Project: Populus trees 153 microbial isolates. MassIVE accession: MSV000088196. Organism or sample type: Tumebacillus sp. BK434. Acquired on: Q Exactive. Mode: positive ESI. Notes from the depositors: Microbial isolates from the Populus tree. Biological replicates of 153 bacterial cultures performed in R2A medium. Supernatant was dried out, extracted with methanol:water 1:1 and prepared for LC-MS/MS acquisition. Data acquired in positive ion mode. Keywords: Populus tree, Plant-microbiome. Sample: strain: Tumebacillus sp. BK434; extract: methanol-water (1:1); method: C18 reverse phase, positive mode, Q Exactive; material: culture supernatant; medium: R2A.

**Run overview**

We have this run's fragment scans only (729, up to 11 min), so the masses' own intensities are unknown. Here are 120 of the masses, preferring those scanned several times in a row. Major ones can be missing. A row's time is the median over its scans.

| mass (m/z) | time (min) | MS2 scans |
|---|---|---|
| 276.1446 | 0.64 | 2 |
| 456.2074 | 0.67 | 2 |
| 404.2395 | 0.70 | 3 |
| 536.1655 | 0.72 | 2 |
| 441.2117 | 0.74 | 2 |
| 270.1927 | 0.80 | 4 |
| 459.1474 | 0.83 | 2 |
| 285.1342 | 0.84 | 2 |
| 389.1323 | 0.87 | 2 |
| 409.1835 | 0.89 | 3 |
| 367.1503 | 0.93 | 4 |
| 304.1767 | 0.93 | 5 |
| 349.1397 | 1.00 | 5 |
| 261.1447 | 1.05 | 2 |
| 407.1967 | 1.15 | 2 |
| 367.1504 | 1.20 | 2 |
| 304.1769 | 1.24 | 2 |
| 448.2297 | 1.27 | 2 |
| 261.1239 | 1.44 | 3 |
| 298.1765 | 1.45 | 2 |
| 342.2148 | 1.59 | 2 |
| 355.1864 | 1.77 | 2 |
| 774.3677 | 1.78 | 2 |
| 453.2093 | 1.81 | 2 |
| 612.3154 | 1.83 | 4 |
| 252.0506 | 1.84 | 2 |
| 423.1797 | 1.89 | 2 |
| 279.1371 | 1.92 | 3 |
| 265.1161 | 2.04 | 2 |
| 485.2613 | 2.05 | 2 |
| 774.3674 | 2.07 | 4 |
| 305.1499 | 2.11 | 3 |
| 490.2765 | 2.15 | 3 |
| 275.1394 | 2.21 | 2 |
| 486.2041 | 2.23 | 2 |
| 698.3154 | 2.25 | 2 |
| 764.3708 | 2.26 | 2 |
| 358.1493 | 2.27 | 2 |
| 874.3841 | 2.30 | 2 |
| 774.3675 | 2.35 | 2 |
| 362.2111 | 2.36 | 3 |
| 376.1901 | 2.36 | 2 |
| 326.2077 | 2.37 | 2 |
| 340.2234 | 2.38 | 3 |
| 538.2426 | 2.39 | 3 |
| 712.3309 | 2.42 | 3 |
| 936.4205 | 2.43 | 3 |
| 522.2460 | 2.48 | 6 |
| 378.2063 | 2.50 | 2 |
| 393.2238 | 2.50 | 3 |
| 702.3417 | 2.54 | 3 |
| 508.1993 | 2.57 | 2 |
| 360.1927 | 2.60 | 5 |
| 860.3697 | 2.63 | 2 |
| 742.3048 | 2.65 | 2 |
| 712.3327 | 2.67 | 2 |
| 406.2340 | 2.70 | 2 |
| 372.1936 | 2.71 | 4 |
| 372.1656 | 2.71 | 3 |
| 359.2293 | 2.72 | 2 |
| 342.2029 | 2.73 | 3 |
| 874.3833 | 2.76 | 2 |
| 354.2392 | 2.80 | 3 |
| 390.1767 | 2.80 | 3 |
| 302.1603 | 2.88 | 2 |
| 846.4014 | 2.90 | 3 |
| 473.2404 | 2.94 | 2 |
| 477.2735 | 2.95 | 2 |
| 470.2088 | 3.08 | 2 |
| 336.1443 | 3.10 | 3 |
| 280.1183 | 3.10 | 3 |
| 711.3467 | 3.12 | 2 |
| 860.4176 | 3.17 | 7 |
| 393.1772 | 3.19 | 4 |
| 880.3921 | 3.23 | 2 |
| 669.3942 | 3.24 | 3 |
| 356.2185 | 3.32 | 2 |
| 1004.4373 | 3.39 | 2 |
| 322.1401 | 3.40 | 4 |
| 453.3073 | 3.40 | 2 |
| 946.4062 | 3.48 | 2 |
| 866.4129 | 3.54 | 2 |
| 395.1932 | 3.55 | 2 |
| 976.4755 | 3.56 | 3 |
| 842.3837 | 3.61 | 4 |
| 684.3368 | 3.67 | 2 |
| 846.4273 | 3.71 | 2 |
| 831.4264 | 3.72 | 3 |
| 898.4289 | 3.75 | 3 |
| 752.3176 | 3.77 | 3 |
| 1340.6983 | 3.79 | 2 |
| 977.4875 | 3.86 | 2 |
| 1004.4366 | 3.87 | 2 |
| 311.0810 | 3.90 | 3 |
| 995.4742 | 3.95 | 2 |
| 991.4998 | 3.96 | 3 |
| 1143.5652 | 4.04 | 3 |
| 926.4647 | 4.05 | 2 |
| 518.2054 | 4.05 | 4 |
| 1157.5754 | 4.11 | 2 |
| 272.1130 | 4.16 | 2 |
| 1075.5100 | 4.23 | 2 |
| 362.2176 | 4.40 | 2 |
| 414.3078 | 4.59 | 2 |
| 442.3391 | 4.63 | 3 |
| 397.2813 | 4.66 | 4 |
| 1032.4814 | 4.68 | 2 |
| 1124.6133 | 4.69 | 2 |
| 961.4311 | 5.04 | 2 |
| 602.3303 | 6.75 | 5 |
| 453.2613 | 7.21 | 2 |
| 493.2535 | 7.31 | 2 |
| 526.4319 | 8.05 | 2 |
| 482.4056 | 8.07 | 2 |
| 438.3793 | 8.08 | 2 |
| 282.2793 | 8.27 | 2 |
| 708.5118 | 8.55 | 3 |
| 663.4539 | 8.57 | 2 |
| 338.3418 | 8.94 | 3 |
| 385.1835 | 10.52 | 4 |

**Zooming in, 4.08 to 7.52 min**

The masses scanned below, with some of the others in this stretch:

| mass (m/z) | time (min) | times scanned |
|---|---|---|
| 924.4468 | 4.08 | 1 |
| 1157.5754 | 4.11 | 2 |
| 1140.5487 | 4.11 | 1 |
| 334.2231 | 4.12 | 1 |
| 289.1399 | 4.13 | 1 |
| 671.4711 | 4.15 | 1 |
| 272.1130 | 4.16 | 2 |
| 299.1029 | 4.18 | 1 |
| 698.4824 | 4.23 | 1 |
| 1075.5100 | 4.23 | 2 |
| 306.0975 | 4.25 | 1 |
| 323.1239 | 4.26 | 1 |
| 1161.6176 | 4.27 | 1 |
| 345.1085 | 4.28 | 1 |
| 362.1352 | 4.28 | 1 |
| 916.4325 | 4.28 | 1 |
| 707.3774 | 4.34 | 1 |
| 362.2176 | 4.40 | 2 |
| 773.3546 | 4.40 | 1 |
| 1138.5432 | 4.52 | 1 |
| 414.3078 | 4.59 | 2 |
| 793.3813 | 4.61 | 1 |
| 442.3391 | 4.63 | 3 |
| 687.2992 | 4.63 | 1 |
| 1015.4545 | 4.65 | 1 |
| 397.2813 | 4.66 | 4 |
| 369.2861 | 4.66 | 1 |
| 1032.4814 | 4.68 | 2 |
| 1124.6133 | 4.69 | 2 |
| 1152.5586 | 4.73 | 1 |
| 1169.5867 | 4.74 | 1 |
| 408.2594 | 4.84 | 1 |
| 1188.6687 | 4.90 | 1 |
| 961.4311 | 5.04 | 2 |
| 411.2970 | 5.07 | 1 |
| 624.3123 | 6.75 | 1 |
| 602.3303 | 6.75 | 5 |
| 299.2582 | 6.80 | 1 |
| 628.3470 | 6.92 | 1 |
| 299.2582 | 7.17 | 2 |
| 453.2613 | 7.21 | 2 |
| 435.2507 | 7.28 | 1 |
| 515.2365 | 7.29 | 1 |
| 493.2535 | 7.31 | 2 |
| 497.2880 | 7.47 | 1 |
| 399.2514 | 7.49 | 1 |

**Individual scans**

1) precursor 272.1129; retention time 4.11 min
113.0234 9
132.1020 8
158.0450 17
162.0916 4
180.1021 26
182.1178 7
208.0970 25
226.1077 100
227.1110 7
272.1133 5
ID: Composition C12H18NO6+; not identified further. Class: Carboxylic acids and derivatives.
Peak formulas, by exact mass:
113.0234: C5H5O3+
132.1020: C6H14NO2+
158.0450: C6H8NO4+
162.0916: C10H12NO+
180.1021: C10H14NO2+ loss of C2H4O4
182.1178: C10H16NO2+ loss of C2H2O4
208.0970: C11H14NO3+ loss of CH2O2 + H2O
226.1077: C11H16NO4+ loss of CH2O2
272.1133: precursor

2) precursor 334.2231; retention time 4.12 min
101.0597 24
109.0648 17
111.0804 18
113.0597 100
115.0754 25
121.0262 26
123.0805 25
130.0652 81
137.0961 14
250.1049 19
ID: Composition C16H32NO6+; not identified further.
Peak formulas, by exact mass:
101.0597: C5H9O2+
109.0648: C7H9O+
111.0804: C7H11O+
113.0597: C6H9O2+
115.0754: C6H11O2+
123.0805: C8H11O+
137.0961: C9H13O+

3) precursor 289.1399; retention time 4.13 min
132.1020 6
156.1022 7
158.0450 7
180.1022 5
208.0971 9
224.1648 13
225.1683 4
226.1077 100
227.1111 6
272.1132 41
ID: Composition C12H21N2O6+; not identified further. Class: Carboxylic acids and derivatives.
Peak formulas, by exact mass:
132.1020: C6H14NO2+
156.1022: C8H14NO2+
158.0450: C6H8NO4+
180.1022: C10H14NO2+
208.0971: C11H14NO3+
226.1077: C11H16NO4+ loss of CH5NO2
272.1132: C12H18NO6+ loss of NH3

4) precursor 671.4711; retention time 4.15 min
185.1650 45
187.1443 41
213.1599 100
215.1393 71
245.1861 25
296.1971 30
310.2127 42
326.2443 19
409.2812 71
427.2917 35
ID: Ion formula probably C33H63N6O8+.
Peak formulas, by exact mass:
185.1650: C10H21N2O+
187.1443: C9H19N2O2+
213.1599: C11H21N2O2+
215.1393: C10H19N2O3+
245.1861: C12H25N2O3+
296.1971: C15H26N3O3+
310.2127: C16H28N3O3+
326.2443: C17H32N3O3+
427.2917: C21H39N4O5+

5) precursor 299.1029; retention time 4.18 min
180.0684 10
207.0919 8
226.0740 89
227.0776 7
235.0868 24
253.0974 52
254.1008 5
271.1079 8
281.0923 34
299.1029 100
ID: Ion C16H15N2O4+, likely [M+H]+ of C16H14N2O4; structure open. Class: Harmala alkaloids.
Possible structures for C16H14N2O4 [M+H]+ (probability):
CC(Cc1nc(C(=O)O)cc2c1[nH]c1ccccc12)C(=O)O (in silico): 0.15
O=C(O)CCCc1nc(C(=O)O)cc2c1[nH]c1ccccc12 (in silico): 0.03
something else: 0.82
Peak formulas, by exact mass:
180.0684: C12H8N2+•
207.0919: C14H11N2+ loss of C2H4O4
226.0740: C13H10N2O2+•
235.0868: C15H11N2O+ loss of CH2O2 + H2O
253.0974: C15H13N2O2+ loss of CH2O2
271.1079: C15H15N2O3+ loss of CO
281.0923: C16H13N2O3+ loss of H2O
299.1029: precursor

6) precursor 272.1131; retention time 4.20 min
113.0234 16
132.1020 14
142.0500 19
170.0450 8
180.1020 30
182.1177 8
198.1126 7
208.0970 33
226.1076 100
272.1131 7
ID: Ion C12H18NO6+, likely [M+H]+ of C12H17NO6; structure open. Class: Carboxylic acids and derivatives.
Peak formulas, by exact mass:
113.0234: C5H5O3+
132.1020: C6H14NO2+
142.0500: C6H8NO3+
170.0450: C7H8NO4+
180.1020: C10H14NO2+ loss of C2H4O4
182.1177: C10H16NO2+ loss of C2H2O4
198.1126: C10H16NO3+ loss of C2H2O3
208.0970: C11H14NO3+ loss of CH2O2 + H2O
226.1076: C11H16NO4+ loss of CH2O2
272.1131: precursor

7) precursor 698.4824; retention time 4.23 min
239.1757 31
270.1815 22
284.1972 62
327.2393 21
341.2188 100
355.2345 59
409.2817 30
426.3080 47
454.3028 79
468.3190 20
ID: Ion formula probably C34H64N7O8+.
Peak formulas, by exact mass:
239.1757: C13H23N2O2+
270.1815: C13H24N3O3+
284.1972: C14H26N3O3+
327.2393: C16H31N4O3+
341.2188: C16H29N4O4+
355.2345: C17H31N4O4+
409.2817: C21H37N4O4+
454.3028: C22H40N5O5+
468.3190: C23H42N5O5+

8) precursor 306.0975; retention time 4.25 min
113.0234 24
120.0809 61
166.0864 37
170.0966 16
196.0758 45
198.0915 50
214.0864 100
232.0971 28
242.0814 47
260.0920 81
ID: Composition C15H16NO6+; not identified further. Class: Carboxylic acids and derivatives.
Peak formulas, by exact mass:
113.0234: C5H5O3+
120.0809: C8H10N+
166.0864: C9H12NO2+
170.0966: C12H12N+
196.0758: C13H10NO+
198.0915: C13H12NO+
214.0864: C13H12NO2+ loss of C2H4O4
232.0971: C13H14NO3+ loss of C2H2O3
242.0814: C14H12NO3+ loss of CH2O2 + H2O
260.0920: C14H14NO4+ loss of CH2O2

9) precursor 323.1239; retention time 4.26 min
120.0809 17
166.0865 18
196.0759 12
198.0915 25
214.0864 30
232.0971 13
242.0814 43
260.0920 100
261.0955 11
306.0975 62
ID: Composition C15H19N2O6+; not identified further. Class: Carboxylic acids and derivatives.
Peak formulas, by exact mass:
120.0809: C8H10N+
166.0865: C9H12NO2+
196.0759: C13H10NO+
198.0915: C13H12NO+
214.0864: C13H12NO2+
232.0971: C13H14NO3+ loss of C2H5NO3
242.0814: C14H12NO3+
260.0920: C14H14NO4+ loss of CH5NO2
306.0975: C15H16NO6+ loss of NH3

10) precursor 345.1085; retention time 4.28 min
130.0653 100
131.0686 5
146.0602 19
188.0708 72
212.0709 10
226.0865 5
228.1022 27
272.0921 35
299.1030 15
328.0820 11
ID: Ion C17H17N2O6+, likely [M+H]+ of C17H16N2O6; structure open.
Peak formulas, by exact mass:
130.0653: C9H8N+
146.0602: C9H8NO+
188.0708: C11H10NO2+
212.0709: C13H10NO2+
226.0865: C14H12NO2+
228.1022: C14H14NO2+
272.0921: C15H14NO4+ loss of C2H3NO2
299.1030: C16H15N2O4+ loss of CH2O2
328.0820: C17H14NO6+ loss of NH3

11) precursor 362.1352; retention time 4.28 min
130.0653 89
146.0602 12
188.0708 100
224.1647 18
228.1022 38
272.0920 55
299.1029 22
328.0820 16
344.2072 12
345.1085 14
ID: Appears at about the same time as scan 10, and the two masses fit one molecule, C17H16N2O6, as [M+H]+ there and [M+NH4]+ here. That would make the ion C17H20N3O6+.
Peak formulas, by exact mass:
130.0653: C9H8N+
146.0602: C9H8NO+
188.0708: C11H10NO2+
228.1022: C14H14NO2+
272.0920: C15H14NO4+ loss of C2H6N2O2
299.1029: C16H15N2O4+ loss of CH5NO2
345.1085: C17H17N2O6+ loss of NH3

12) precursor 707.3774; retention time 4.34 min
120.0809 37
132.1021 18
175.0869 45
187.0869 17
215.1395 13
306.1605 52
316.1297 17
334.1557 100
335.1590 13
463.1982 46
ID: Low-mass fragments fit 132.1021 C6H14NO2+, 120.0809 C8H10N+. Commonly read as 120.0809 (phenylalanine immonium), though other structures fit.

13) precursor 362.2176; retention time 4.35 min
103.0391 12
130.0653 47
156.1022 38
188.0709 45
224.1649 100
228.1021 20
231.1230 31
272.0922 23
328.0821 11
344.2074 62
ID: Ion C17H32NO7+, likely [M+H]+ of C17H31NO7; structure open.
Peak formulas, by exact mass:
103.0391: C4H7O3+
130.0653: C9H8N+
156.1022: C8H14NO2+
188.0709: C11H10NO2+
224.1649: C13H22NO2+
231.1230: C11H19O5+
344.2074: C17H30NO6+ loss of H2O

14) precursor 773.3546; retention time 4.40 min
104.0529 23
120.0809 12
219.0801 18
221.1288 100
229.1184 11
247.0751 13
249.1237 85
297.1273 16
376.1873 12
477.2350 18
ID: Ion formula probably C37H53N6O10S+.
Peak formulas, by exact mass:
104.0529: C4H10NS+
120.0809: C8H10N+
221.1288: C12H17N2O2+
229.1184: C10H17N2O4+
249.1237: C13H17N2O3+

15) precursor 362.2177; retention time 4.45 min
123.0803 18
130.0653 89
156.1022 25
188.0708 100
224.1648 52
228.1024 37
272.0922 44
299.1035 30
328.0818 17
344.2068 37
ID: Ion C17H32NO7+, likely [M+H]+ of C17H31NO7; structure open.
Peak formulas, by exact mass:
123.0803: C8H11O+
130.0653: C9H8N+
156.1022: C8H14NO2+
188.0708: C11H10NO2+
224.1648: C13H22NO2+
344.2068: C17H30NO6+ loss of H2O

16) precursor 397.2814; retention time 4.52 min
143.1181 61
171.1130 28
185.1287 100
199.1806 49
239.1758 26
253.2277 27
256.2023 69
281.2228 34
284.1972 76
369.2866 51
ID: Ion C20H37N4O4+, likely [M+H]+ of C20H36N4O4; structure open. Class: Carboxylic acids and derivatives.
Peak formulas, by exact mass:
143.1181: C7H15N2O+
171.1130: C8H15N2O2+
185.1287: C9H17N2O2+
199.1806: C11H23N2O+
239.1758: C13H23N2O2+
253.2277: C15H29N2O+
256.2023: C13H26N3O2+
281.2228: C16H29N2O2+
284.1972: C14H26N3O3+
369.2866: C19H37N4O3+ loss of CO

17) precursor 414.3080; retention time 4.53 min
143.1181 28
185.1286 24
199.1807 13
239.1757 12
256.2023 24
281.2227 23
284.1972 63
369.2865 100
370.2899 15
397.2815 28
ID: Appears at about the same time as scan 16, and together they fit one molecule, C20H36N4O4, as [M+H]+ there and [M+NH4]+ here. That would make the ion C20H40N5O4+.
Peak formulas, by exact mass:
143.1181: C7H15N2O+
185.1286: C9H17N2O2+
199.1807: C11H23N2O+
239.1757: C13H23N2O2+
256.2023: C13H26N3O2+
281.2227: C16H29N2O2+
284.1972: C14H26N3O3+
369.2865: C19H37N4O3+ loss of CH3NO
397.2815: C20H37N4O4+ loss of NH3

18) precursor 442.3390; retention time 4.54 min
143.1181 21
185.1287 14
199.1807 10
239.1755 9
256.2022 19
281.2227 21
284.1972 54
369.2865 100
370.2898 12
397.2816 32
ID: Losses from the precursor: C2H7N to 397.2816. Low-mass fragments fit 143.1181 C7H15N2O+. Candidate ion formulas, none certain: C22H44N5O4+ 0.31.

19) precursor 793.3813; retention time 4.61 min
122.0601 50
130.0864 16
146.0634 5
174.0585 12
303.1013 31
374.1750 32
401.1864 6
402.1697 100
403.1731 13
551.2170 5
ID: Low-mass fragments fit 130.0864 C6H12NO2+, 122.0601 C7H8NO+.

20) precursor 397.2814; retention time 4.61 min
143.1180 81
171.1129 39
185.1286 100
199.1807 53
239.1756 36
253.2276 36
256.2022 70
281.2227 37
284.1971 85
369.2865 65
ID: Ion C20H37N4O4+, likely [M+H]+ of C20H36N4O4; structure open. Class: Carboxylic acids and derivatives.
Peak formulas, by exact mass:
143.1180: C7H15N2O+
171.1129: C8H15N2O2+
185.1286: C9H17N2O2+
199.1807: C11H23N2O+
239.1756: C13H23N2O2+
253.2276: C15H29N2O+
256.2022: C13H26N3O2+
281.2227: C16H29N2O2+
284.1971: C14H26N3O3+
369.2865: C19H37N4O3+ loss of CO

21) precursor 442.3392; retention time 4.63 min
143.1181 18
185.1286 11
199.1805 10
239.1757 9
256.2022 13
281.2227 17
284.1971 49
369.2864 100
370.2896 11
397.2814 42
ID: Losses from the precursor: C2H7N to 397.2814. Low-mass fragments fit 143.1181 C7H15N2O+. Candidate ion formulas, none certain: C22H44N5O4+ 0.27.

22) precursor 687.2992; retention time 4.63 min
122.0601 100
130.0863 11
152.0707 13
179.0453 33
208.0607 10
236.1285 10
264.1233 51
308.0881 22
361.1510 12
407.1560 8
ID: Low-mass fragments fit 152.0707 C8H10NO2+, 130.0863 C6H12NO2+, 122.0601 C7H8NO+.

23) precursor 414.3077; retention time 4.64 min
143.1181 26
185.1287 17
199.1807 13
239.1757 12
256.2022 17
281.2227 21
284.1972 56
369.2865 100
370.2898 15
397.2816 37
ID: Appears at about the same time as scan 16, and the two masses fit one molecule, C20H36N4O4, as [M+H]+ there and [M+NH4]+ here. The ion is then C20H40N5O4+.
Peak formulas, by exact mass:
143.1181: C7H15N2O+
185.1287: C9H17N2O2+
199.1807: C11H23N2O+
239.1757: C13H23N2O2+
256.2022: C13H26N3O2+
281.2227: C16H29N2O2+
284.1972: C14H26N3O3+
369.2865: C19H37N4O3+ loss of CH3NO
397.2816: C20H37N4O4+ loss of NH3

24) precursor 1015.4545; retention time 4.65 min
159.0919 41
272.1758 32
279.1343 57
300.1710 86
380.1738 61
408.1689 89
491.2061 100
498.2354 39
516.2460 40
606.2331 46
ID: Low-mass fragments fit 159.0919 C10H11N2+. Commonly read as 159.0919 (tryptophan immonium), though other structures fit.

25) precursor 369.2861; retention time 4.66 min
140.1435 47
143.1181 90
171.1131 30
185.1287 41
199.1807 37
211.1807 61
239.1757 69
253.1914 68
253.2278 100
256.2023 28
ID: Ion formula probably C19H37N4O3+.
Peak formulas, by exact mass:
140.1435: C9H18N+
143.1181: C7H15N2O+
171.1131: C8H15N2O2+
185.1287: C9H17N2O2+
199.1807: C11H23N2O+
211.1807: C12H23N2O+
239.1757: C13H23N2O2+
253.1914: C14H25N2O2+
253.2278: C15H29N2O+
256.2023: C13H26N3O2+

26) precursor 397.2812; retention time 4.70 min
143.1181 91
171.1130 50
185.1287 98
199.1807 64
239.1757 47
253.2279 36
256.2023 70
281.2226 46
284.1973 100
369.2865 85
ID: Composition C20H37N4O4+; not identified further. Class: Carboxylic acids and derivatives.
Peak formulas, by exact mass:
143.1181: C7H15N2O+
171.1130: C8H15N2O2+
185.1287: C9H17N2O2+
199.1807: C11H23N2O+
239.1757: C13H23N2O2+
253.2279: C15H29N2O+
256.2023: C13H26N3O2+
281.2226: C16H29N2O2+
284.1973: C14H26N3O3+
369.2865: C19H37N4O3+ loss of CO

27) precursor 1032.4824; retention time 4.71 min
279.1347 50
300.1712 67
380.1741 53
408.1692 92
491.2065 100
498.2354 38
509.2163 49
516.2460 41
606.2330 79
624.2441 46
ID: No confident match or formula.

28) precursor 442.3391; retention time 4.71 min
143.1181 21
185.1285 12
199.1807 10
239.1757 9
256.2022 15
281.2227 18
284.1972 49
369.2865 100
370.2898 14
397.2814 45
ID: Losses from the precursor: C2H7N to 397.2814. Low-mass fragments fit 143.1181 C7H15N2O+. Candidate ion formulas, none certain: C22H44N5O4+ 0.29.

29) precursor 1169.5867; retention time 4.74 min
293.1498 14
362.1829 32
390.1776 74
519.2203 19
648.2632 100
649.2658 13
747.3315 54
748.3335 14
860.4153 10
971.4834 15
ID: Ion formula probably C70H81N4O12+.
Peak formulas, by exact mass:
293.1498: C15H21N2O4+
362.1829: C19H26N2O5+•
390.1776: C17H28NO9+

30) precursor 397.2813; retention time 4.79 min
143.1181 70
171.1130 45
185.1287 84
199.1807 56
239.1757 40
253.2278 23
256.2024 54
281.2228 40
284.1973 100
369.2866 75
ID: Ion C20H37N4O4+, likely [M+H]+ of C20H36N4O4; structure open. Class: Carboxylic acids and derivatives.
Peak formulas, by exact mass:
143.1181: C7H15N2O+
171.1130: C8H15N2O2+
185.1287: C9H17N2O2+
199.1807: C11H23N2O+
239.1757: C13H23N2O2+
253.2278: C15H29N2O+
256.2024: C13H26N3O2+
281.2228: C16H29N2O2+
284.1973: C14H26N3O3+
369.2866: C19H37N4O3+ loss of CO

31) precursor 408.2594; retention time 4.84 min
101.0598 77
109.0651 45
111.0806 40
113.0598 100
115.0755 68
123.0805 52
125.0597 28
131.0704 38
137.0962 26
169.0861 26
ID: Ion C19H38NO8+, likely [M+NH4]+ of C19H34O8; structure open.
Peak formulas, by exact mass:
101.0598: C5H9O2+
109.0651: C7H9O+
111.0806: C7H11O+
113.0598: C6H9O2+
115.0755: C6H11O2+
123.0805: C8H11O+
125.0597: C7H9O2+
131.0704: C6H11O3+
137.0962: C9H13O+
169.0861: C9H13O3+

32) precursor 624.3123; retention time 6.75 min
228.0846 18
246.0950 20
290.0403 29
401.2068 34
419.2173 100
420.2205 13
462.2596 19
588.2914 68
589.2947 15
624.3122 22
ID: Losses from the precursor: 2 H2O to 588.2914, C6H10O5 to 462.2596.

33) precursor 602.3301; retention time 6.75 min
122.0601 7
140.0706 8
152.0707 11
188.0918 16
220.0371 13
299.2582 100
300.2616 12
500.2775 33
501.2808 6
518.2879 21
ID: Low-mass fragments fit 152.0707 C8H10NO2+, 140.0706 C7H10NO2+, 122.0601 C7H8NO+. Candidate ion formulas, none certain: C26H53NO12P+ 0.41; C31H49NNaO9+ 0.20.

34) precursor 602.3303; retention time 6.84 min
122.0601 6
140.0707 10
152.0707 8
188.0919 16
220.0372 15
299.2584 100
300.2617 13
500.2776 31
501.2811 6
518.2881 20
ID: Low-mass fragments fit 152.0707 C8H10NO2+, 140.0707 C7H10NO2+, 122.0601 C7H8NO+. Candidate ion formulas, none certain: C26H53NO12P+ 0.43; C31H49NNaO9+ 0.19.

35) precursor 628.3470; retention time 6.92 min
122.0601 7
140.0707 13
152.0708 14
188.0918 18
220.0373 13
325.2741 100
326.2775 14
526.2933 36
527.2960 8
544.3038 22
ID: Ion C28H55NO12P+, likely [M+H]+ of C28H54NO12P; structure open.
Peak formulas, by exact mass:
122.0601: C7H8NO+
140.0707: C7H10NO2+
152.0708: C8H10NO2+
188.0918: C8H14NO4+
220.0373: C7H11NO5P+
325.2741: C20H37O3+
526.2933: C27H45NO7P+
544.3038: C27H47NO8P+

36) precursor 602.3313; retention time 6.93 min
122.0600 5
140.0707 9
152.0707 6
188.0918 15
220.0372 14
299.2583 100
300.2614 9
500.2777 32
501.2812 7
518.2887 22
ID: Low-mass fragments fit 152.0707 C8H10NO2+, 140.0707 C7H10NO2+, 122.0600 C7H8NO+.

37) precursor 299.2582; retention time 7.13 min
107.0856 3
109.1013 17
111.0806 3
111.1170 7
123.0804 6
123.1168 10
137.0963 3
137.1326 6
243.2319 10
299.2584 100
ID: Composition C18H35O3+; not identified further.
Peak formulas, by exact mass:
107.0856: C8H11+
109.1013: C8H13+
111.0806: C7H11O+
111.1170: C8H15+
123.0804: C8H11O+
123.1168: C9H15+
137.0963: C9H13O+
137.1326: C10H17+
243.2319: C15H31O2+ loss of C3H4O
299.2584: precursor

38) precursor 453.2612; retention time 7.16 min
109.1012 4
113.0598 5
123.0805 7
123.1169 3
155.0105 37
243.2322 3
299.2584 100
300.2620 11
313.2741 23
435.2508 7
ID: Likely the lipid LPG 15:0 (C21H43O9P, [M+H-H2O]+).
Peak formulas, by exact mass:
113.0598: C6H9O2+
123.0805: C8H11O+
155.0105: C3H8O5P+
299.2584: C18H35O3+
313.2741: C19H37O3+
435.2508: C21H40O7P+ loss of H2O

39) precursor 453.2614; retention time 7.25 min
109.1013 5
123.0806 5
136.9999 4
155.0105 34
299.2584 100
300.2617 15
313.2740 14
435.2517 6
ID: Likely the lipid LPG 15:0 (C21H43O9P, [M+H-H2O]+).
Peak formulas, by exact mass:
109.1013: C8H13+
123.0806: C8H11O+
155.0105: C3H8O5P+
299.2584: C18H35O3+
313.2740: C19H37O3+
435.2517: C21H40O7P+ loss of H2O

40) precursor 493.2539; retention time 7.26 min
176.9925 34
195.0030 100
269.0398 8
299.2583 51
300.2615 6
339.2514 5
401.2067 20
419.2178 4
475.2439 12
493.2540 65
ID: [M+Na]+ of LPG 15:0, C21H43O9P.
Peak formulas, by exact mass:
176.9925: C3H7NaO5P+
195.0030: C3H9NaO6P+
269.0398: C6H15NaO8P+
299.2583: C18H35O3+
339.2514: C18H36NaO4+
401.2067: C18H35NaO6P+ loss of C3H8O3
419.2178: C18H37NaO7P+ loss of C3H6O2
475.2439: C21H41NaO8P+ loss of H2O
493.2540: precursor

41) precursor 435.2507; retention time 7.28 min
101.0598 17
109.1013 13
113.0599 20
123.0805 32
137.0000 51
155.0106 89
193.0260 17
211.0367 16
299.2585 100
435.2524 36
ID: Appears at about the same time as scan 38, and the two masses fit one molecule, C21H43O9P, as [M+H-H2O]+ there and [M+H-2H2O]+ here. So this ion is probably C21H40O7P+.
Peak formulas, by exact mass:
101.0598: C5H9O2+
109.1013: C8H13+
113.0599: C6H9O2+
123.0805: C8H11O+
137.0000: C3H6O4P+
155.0106: C3H8O5P+
193.0260: C6H10O5P+
211.0367: C6H12O6P+
299.2585: C18H35O3+
435.2524: precursor

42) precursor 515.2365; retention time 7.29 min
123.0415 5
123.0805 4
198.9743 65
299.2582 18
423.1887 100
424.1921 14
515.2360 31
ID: Appears at about the same time as scan 40, and the two masses fit one molecule, C21H43O9P, as [M+Na]+ there and [M+2Na-H]+ here. Without that clue: Candidate ion formulas, none certain: C25H36N2NaO8+ 0.10.

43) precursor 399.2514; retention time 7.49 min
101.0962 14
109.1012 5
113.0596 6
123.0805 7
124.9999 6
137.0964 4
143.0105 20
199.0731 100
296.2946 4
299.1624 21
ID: Level 3: C18H39O7P | [M+H]+ | Tri(butoxyethyl)phosphate or isomer | CCCCOCCOP(=O)(OCCOCCCC)OCCOCCCC. Belongs to Organic phosphoric acids and derivatives.
Peak formulas, by exact mass:
124.9999: C2H6O4P+
143.0105: C2H8O5P+
199.0731: C6H16O5P+
299.1624: C12H28O6P+

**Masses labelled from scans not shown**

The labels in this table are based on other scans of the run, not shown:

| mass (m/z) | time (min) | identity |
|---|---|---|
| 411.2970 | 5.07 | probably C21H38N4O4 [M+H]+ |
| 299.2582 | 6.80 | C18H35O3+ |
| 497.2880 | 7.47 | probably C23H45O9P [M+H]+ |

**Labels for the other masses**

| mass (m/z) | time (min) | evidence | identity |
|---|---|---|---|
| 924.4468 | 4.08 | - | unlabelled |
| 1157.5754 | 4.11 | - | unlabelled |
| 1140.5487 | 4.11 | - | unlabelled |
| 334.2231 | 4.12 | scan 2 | C16H32NO6+ |
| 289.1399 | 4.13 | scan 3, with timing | probably [M+NH4]+ of the molecule that gives 272.1130 (C12H17NO6) |
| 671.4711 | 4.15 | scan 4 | tentatively C33H63N6O8+ |
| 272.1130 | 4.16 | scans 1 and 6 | probably C12H17NO6 [M+H]+ |
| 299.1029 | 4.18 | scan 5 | probably C16H14N2O4 [M+H]+ |
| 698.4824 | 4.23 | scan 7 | tentatively C34H64N7O8+ |
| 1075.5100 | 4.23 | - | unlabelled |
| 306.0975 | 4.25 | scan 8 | C15H16NO6+ |
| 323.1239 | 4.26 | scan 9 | C15H19N2O6+ |
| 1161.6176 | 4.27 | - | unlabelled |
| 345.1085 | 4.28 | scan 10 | probably C17H16N2O6 [M+H]+ |
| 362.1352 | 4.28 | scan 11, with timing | probably [M+NH4]+ of the molecule that gives 345.1085 (C17H16N2O6) |
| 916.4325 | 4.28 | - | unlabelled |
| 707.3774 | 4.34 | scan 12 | unlabelled |
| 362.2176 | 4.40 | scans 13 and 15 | probably C17H31NO7 [M+H]+ |
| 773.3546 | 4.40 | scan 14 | tentatively C37H53N6O10S+ |
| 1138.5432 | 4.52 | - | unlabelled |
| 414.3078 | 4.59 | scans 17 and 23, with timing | probably [M+NH4]+ of the molecule that gives 397.2813 (C20H36N4O4) |
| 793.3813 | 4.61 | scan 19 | unlabelled |
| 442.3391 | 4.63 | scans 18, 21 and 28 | unlabelled |
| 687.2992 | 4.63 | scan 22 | unlabelled |
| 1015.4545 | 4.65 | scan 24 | unlabelled |
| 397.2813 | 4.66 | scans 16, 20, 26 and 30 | probably C20H36N4O4 [M+H]+ |
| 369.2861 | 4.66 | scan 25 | tentatively C19H37N4O3+ |
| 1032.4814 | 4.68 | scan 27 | unlabelled |
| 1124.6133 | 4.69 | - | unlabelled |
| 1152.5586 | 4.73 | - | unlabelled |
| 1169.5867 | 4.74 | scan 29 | tentatively C70H81N4O12+ |
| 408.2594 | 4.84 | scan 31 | probably C19H34O8 [M+NH4]+ |
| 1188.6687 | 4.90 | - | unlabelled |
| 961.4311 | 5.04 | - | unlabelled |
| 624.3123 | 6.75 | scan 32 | unlabelled |
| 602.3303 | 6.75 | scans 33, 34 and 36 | unlabelled |
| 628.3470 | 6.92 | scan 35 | probably C28H54NO12P [M+H]+ |
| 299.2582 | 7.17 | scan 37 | C18H35O3+ |
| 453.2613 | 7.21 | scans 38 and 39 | likely LPG 15:0, C21H43O9P [M+H-H2O]+ |
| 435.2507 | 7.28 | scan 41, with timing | probably [M+H-2H2O]+ of the molecule that gives 453.2613 (likely LPG 15:0) |
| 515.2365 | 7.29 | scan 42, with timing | probably [M+2Na-H]+ of the molecule that gives 493.2535 (LPG 15:0) |
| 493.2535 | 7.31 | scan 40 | LPG 15:0, C21H43O9P [M+Na]+ |
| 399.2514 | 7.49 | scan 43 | tentatively Tri(butoxyethyl)phosphate or an isomer, C18H39O7P [M+H]+, usually a lab contaminant |

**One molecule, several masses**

- At 4.16 min, 2 masses probably come from one molecule, C12H17NO6: 272.1130 [M+H]+ and 289.1399 [M+NH4]+.
- At 4.28 min, 2 masses probably come from one molecule, C17H16N2O6: 345.1085 [M+H]+ and 362.1352 [M+NH4]+.
- At 4.66 min, 2 masses probably come from one molecule, C20H36N4O4: 397.2813 [M+H]+ and 414.3078 [M+NH4]+.
- At 7.21 min, 2 masses probably come from one molecule, likely LPG 15:0 (C21H43O9P): 453.2613 [M+H-H2O]+ and 435.2507 [M+H-2H2O]+.
- At 7.31 min, 2 masses probably come from one molecule, LPG 15:0 (C21H43O9P): 493.2535 [M+Na]+ and 515.2365 [M+2Na-H]+.